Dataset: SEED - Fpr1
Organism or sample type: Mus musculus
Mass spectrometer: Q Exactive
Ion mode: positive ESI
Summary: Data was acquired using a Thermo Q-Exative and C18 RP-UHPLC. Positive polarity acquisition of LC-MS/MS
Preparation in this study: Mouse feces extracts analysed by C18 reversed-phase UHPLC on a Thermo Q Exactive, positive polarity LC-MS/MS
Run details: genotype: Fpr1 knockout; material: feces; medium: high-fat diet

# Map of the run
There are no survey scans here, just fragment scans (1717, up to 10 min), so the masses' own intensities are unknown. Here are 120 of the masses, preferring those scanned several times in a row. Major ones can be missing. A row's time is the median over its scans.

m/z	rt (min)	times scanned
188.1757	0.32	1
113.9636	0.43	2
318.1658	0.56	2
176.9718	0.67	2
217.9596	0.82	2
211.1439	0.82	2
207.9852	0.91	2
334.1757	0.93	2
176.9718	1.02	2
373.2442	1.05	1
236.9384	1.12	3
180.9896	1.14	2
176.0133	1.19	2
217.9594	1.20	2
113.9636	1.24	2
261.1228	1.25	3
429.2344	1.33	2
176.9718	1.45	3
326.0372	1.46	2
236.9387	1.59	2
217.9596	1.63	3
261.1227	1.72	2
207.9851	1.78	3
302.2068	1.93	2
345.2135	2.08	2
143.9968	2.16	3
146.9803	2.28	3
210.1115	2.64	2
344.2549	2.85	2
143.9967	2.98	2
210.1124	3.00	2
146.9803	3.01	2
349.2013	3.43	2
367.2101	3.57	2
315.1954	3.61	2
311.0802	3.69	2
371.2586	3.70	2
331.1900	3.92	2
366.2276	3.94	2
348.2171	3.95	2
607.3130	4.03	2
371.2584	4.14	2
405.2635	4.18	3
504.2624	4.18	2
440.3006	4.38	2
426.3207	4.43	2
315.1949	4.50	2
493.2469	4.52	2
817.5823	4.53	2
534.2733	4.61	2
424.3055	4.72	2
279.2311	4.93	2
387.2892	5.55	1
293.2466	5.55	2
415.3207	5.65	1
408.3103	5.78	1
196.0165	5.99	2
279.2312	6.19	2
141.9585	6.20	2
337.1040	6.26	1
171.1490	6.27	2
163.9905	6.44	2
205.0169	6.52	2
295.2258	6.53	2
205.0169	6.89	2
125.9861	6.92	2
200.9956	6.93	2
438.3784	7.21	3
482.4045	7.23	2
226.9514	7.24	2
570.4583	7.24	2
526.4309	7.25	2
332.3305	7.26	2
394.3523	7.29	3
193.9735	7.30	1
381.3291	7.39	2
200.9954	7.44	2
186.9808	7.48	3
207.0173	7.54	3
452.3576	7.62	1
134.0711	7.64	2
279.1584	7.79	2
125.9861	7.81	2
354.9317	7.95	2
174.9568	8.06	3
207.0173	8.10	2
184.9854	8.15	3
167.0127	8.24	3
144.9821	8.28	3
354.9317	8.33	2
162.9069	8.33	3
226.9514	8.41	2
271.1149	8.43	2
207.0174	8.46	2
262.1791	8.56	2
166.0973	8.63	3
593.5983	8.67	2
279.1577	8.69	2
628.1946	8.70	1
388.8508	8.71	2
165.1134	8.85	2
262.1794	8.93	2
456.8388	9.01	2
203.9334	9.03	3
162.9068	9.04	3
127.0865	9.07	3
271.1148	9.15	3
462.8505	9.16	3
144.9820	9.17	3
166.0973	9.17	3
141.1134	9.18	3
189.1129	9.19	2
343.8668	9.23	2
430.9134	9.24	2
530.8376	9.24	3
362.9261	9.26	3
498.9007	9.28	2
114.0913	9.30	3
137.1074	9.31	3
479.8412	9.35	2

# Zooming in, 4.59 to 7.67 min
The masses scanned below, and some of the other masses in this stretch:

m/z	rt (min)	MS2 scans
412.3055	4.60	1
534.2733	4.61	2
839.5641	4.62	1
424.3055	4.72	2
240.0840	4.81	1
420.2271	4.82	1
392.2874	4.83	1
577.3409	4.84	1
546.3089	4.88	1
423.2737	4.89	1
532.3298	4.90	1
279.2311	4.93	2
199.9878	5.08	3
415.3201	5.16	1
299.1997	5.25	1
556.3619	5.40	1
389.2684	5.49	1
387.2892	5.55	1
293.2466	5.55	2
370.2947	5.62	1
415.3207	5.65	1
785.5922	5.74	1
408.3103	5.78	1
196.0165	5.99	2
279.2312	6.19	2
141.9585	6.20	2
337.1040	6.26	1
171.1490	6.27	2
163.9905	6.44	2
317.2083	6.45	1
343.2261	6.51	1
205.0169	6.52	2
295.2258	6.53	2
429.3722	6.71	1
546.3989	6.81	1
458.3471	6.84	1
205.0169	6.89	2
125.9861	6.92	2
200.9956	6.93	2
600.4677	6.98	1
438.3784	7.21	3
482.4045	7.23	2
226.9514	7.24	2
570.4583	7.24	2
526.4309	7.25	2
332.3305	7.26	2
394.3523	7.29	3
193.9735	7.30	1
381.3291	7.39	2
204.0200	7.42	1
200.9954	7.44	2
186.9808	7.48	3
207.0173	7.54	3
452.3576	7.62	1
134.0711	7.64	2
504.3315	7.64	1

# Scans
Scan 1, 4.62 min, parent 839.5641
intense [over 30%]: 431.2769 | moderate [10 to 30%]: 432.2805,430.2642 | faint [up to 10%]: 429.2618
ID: The ion is C48H80NaO10+. Estimated probability 1.00.
Peaks: 431.2769 = C24H40NaO5+

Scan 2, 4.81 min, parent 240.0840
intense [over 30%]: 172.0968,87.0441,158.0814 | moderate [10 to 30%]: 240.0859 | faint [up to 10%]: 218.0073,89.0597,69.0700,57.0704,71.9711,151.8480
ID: Ion formula probably C9H15NNaO5+. This ion alone may not settle the call. Estimated probability 0.87.
Peaks: 57.0704 = C4H9+; 69.0700 = C5H9+; 87.0441 = C4H7O2+; 89.0597 = C4H9O2+; 158.0814 = C7H12NO3+ (C2H3NaO2 lost); 172.0968 = C8H14NO3+ (CHNaO2 lost); 240.0859 = C9H15NNaO5+ precursor

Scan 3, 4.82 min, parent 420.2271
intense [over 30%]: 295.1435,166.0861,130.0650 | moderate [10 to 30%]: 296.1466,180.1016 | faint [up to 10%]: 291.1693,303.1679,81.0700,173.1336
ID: Ion formula probably C25H30N3O3+. Estimated probability 0.61.
Peaks: 130.0650 = C9H8N+; 166.0861 = C9H12NO2+; 180.1016 = C10H14NO2+; 291.1693 = C16H23N2O3+; 295.1435 = C18H19N2O2+

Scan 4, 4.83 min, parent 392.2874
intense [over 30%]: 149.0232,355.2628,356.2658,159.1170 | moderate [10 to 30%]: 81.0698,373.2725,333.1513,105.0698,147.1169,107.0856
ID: The ion is C24H39O4+. The selected precursor is its M+1 isotope peak. Estimated probability 0.98.

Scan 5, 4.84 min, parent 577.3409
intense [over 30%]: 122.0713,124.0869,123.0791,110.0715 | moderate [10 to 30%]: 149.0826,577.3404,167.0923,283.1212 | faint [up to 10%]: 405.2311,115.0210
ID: Small ions: 124.0869 C6H10N3+, 122.0713 C6H8N3+, 110.0715 C5H8N3+. Often a marker: 110.0715 (histidine immonium); isomers are possible. No formula scored well. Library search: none.

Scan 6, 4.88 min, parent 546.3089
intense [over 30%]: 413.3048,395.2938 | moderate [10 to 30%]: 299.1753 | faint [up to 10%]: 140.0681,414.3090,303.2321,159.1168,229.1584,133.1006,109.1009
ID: The ion is C27H48NO8S+. This scan alone may not settle the call.

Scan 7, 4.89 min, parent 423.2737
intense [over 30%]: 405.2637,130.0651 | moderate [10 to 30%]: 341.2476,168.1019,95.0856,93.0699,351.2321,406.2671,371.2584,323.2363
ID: Likely formula C24H38O6 ([M+H]+, ion C24H39O6+). This scan alone may not settle the call. Estimated probability 0.89.
Peaks: 93.0699 = C7H9+; 95.0856 = C7H11+; 323.2363 = C23H31O+; 341.2476 = C23H33O2+; 351.2321 = C24H31O2+; 405.2637 = C24H37O5+ (H2O lost)

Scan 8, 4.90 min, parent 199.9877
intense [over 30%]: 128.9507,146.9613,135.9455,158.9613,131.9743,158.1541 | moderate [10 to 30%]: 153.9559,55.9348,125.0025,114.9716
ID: Reads as inorganic or metal-containing ion. Estimated probability 0.80.

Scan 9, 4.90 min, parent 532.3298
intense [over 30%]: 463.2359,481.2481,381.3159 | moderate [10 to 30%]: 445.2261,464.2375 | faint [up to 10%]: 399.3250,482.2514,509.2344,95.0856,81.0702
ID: The ion is C27H50NO7S+. This scan alone may not settle the call. Some main peaks are unassigned, so the spectrum may be mixed.

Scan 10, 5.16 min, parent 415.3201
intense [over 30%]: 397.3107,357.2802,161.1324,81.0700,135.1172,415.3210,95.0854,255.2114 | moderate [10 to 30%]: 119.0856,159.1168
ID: Level 3: related to the [M+H-H2O]+ ion of Methyl Deoxycholate, COC(=O)CCC(C)C1CCC2C3CCC4CC(O)CCC4(C)C3CC(O)C12C, with +C2H2 (+26.0157 Da). That gives C27H43O3+. The link is tentative.
Peaks: 81.0700 = C6H9+; 95.0854 = C7H11+; 119.0856 = C9H11+; 135.1172 = C10H15+; 159.1168 = C12H15+; 161.1324 = C12H17+; 255.2114 = C19H27+; 357.2802 = C24H37O2+ (C3H6O lost); 397.3107 = C27H41O2+ (H2O lost); 415.3210 = C27H43O3+ precursor

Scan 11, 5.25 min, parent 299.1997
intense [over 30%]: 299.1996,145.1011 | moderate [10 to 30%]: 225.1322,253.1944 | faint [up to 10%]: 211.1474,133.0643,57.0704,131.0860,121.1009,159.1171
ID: The ion is C20H27O2+. Estimated probability 0.95.
Peaks: 57.0704 = C4H9+; 121.1009 = C9H13+; 131.0860 = C10H11+; 133.0643 = C9H9O+; 145.1011 = C11H13+; 159.1171 = C12H15+; 211.1474 = C16H19+ (C4H8O2 lost); 253.1944 = C19H25+ (CH2O2 lost); 299.1996 = C20H27O2+ precursor

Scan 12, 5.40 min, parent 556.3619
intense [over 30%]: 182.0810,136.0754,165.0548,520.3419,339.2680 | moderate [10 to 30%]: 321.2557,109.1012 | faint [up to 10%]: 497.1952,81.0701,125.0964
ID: Tyr-DCA, CC(CCC(=O)NC(Cc1ccc(O)cc1)C(=O)O)C1CCC2C3CCC4CC(O)CCC4(C)C3CC(O)C12C or a close isomer (C33H49NO6, [M+H]+). Estimated probability 0.93.
Chance of each structure for C33H49NO6 [M+H]+: Tyr-DCA, CC(CCC(=O)NC(Cc1ccc(O)cc1)C(=O)O)C1CCC2C3CCC4CC(O)CCC4(C)C3CC(O)C12C, p=21%; something else, p=79%
Peaks: 81.0701 = C6H9+; 109.1012 = C8H13+; 125.0964 = C8H13O+; 136.0754 = C8H10NO+; 165.0548 = C9H9O3+; 182.0810 = C9H12NO3+; 339.2680 = C24H35O+; 520.3419 = C33H46NO4+ (2 H2O lost)

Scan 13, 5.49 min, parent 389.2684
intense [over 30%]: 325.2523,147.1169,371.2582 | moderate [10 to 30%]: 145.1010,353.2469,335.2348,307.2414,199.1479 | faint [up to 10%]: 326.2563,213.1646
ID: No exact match. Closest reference: a known compound, CC(C=CC(=O)O)C1CCC2C3CCC4CC(O)CCC4(C)C3CC(O)C12C ([M+H-H2O]+ 373.2737), shifted by +15.9949 (+O). That gives C24H37O4+. The formula is firmer than the structure.
Peaks: 145.1010 = C11H13+; 147.1169 = C11H15+; 199.1479 = C15H19+; 213.1646 = C16H21+; 325.2523 = C23H33O+ (CH2O2 + H2O lost); 353.2469 = C24H33O2+ (2 H2O lost); 371.2582 = C24H35O3+ (H2O lost)

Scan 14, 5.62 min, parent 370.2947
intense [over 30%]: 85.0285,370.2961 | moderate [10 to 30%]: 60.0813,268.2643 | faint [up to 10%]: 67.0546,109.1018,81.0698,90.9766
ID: The ion is C21H40NO4+. Estimated probability 1.00.
Peaks: 60.0813 = C3H10N+; 67.0546 = C5H7+; 81.0698 = C6H9+; 85.0285 = C4H5O2+; 109.1018 = C8H13+; 268.2643 = C17H34NO+; 370.2961 = C21H40NO4+ precursor

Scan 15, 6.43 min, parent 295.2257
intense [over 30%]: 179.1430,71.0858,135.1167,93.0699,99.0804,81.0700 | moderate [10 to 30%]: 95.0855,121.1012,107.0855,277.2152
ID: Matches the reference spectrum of FA 18:3;O: C18H30O3, ion [M+H]+. Only the carbons, unsaturation and extra oxygens of the chain are known.
Peaks: 71.0858 = C5H11+; 81.0700 = C6H9+; 93.0699 = C7H9+; 95.0855 = C7H11+; 99.0804 = C6H11O+; 107.0855 = C8H11+; 121.1012 = C9H13+; 135.1167 = C10H15+; 179.1430 = C12H19O+; 277.2152 = C18H29O2+ (H2O lost)

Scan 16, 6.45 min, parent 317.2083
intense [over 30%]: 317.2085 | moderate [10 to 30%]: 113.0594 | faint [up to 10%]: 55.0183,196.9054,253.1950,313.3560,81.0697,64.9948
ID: Comes out with scan 15, and the two masses fit one molecule, C18H30O3, as [M+H]+ there and [M+Na]+ here. So this ion is probably C18H30NaO3+.
Peaks: 55.0183 = C3H3O+; 81.0697 = C6H9+; 113.0594 = C6H9O2+; 317.2085 = C18H30NaO3+ precursor

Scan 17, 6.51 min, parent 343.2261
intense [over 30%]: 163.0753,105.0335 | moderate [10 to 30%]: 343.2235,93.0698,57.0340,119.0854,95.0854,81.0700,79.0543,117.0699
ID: The ion is C22H31O3+. Estimated probability 0.99.
Peaks: 57.0340 = C3H5O+; 79.0543 = C6H7+; 81.0700 = C6H9+; 93.0698 = C7H9+; 95.0854 = C7H11+; 105.0335 = C7H5O+; 117.0699 = C9H9+; 119.0854 = C9H11+; 163.0753 = C10H11O2+; 343.2235 = C22H31O3+ precursor

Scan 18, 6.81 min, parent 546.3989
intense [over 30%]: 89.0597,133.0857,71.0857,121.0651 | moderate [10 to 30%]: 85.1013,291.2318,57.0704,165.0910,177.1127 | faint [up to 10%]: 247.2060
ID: Likely formula C29H52O8 ([M+NH4]+, ion C29H56NO8+). Estimated probability 0.98.
Chance of each structure for C29H52O8 [M+NH4]+: CCCCCCCCCc1ccc(OCCOCCOCCOCCOCCOCCOCCO)cc1, p=49%; CCCCCCC(C)(C)c1ccc(OCCOCCOCCOCCOCCOCCOCCO)cc1, p=6%; CCC(C)CCC(CC)c1ccc(OCCOCCOCCOCCOCCOCCOCCO)cc1, p=5%; CC(C)CCCCCCc1ccc(OCCOCCOCCOCCOCCOCCOCCO)cc1, p=3%; something else, p=37%
Peaks: 57.0704 = C4H9+; 71.0857 = C5H11+; 85.1013 = C6H13+; 121.0651 = C8H9O+; 165.0910 = C10H13O2+; 247.2060 = C17H27O+; 291.2318 = C19H31O2+

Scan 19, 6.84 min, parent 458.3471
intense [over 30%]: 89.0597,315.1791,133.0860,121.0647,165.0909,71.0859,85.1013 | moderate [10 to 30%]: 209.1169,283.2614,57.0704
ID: The ion is C25H48NO6+. Estimated probability 1.00.
Peaks: 57.0704 = C4H9+; 71.0859 = C5H11+; 85.1013 = C6H13+; 121.0647 = C8H9O+; 165.0909 = C10H13O2+; 209.1169 = C12H17O3+; 315.1791 = C16H27O6+

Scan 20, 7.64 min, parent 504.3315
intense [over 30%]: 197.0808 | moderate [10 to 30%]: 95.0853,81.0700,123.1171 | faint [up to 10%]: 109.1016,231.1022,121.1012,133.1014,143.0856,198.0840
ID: The ion is C29H46NO6+. Estimated probability 0.92.
Peaks: 81.0700 = C6H9+; 95.0853 = C7H11+; 109.1016 = C8H13+; 121.1012 = C9H13+; 123.1171 = C9H15+; 133.1014 = C10H13+; 197.0808 = C10H13O4+; 231.1022 = C14H15O3+

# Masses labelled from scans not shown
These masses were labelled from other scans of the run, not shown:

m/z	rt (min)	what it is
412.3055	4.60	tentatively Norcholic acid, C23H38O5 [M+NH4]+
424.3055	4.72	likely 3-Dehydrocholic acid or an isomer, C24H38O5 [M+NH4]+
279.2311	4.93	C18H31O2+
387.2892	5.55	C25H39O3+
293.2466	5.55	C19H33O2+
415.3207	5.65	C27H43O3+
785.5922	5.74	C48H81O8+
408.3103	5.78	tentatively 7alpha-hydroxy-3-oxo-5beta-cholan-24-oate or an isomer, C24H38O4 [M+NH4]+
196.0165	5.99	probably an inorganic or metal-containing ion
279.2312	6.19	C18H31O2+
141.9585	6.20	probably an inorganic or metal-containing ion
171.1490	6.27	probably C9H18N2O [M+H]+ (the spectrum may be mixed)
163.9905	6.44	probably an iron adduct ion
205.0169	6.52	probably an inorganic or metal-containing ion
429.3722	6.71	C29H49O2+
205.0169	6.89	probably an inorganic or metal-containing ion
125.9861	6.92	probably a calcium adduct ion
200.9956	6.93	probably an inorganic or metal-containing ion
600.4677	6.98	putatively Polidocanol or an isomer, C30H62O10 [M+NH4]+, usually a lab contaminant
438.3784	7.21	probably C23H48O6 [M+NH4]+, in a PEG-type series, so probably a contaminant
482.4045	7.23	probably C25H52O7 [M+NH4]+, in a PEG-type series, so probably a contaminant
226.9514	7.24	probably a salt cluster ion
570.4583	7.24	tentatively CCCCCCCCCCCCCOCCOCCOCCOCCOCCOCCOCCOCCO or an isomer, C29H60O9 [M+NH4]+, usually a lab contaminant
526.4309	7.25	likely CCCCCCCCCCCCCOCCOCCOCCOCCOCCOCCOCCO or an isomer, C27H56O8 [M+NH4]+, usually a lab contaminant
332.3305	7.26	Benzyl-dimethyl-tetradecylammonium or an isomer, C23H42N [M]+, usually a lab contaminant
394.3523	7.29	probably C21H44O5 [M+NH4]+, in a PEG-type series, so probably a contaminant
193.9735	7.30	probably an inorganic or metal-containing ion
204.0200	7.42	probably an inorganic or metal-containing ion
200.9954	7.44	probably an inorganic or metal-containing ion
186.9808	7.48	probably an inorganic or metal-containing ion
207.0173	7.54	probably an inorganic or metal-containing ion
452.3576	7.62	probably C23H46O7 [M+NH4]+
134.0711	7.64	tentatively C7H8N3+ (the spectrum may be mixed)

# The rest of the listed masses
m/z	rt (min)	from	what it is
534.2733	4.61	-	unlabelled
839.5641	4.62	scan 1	C48H80NaO10+
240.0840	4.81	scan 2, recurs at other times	tentatively C9H15NNaO5+ (perhaps background, or a peak's tail)
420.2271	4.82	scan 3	tentatively C25H30N3O3+
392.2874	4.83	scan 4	perhaps an isotope peak of C24H39O4+
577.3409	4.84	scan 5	unlabelled
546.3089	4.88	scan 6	probably C27H48NO8S+
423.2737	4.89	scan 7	probably C24H38O6 [M+H]+
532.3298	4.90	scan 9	probably C27H50NO7S+ (the spectrum may be mixed)
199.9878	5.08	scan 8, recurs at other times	probably an inorganic or metal-containing ion (perhaps background, or a peak's tail)
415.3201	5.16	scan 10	C27H43O3+
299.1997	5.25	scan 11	C20H27O2+
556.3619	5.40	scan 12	Tyr-DCA or an isomer, C33H49NO6 [M+H]+
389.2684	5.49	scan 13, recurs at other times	C24H37O4+ (perhaps background, or a peak's tail)
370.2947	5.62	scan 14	C21H40NO4+
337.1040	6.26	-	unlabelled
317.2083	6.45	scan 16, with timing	probably [M+Na]+ of the molecule that gives 295.2258 (putatively FA 18:3;O)
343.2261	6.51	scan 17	C22H31O3+
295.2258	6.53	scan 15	putatively FA 18:3;O, C18H30O3 [M+H]+
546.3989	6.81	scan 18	probably C29H52O8 [M+NH4]+
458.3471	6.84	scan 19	C25H48NO6+
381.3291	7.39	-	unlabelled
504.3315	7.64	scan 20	C29H46NO6+

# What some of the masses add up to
- At 6.53 min, 2 masses probably come from one molecule, putatively FA 18:3;O (C18H30O3): 295.2258 [M+H]+ and 317.2083 [M+Na]+.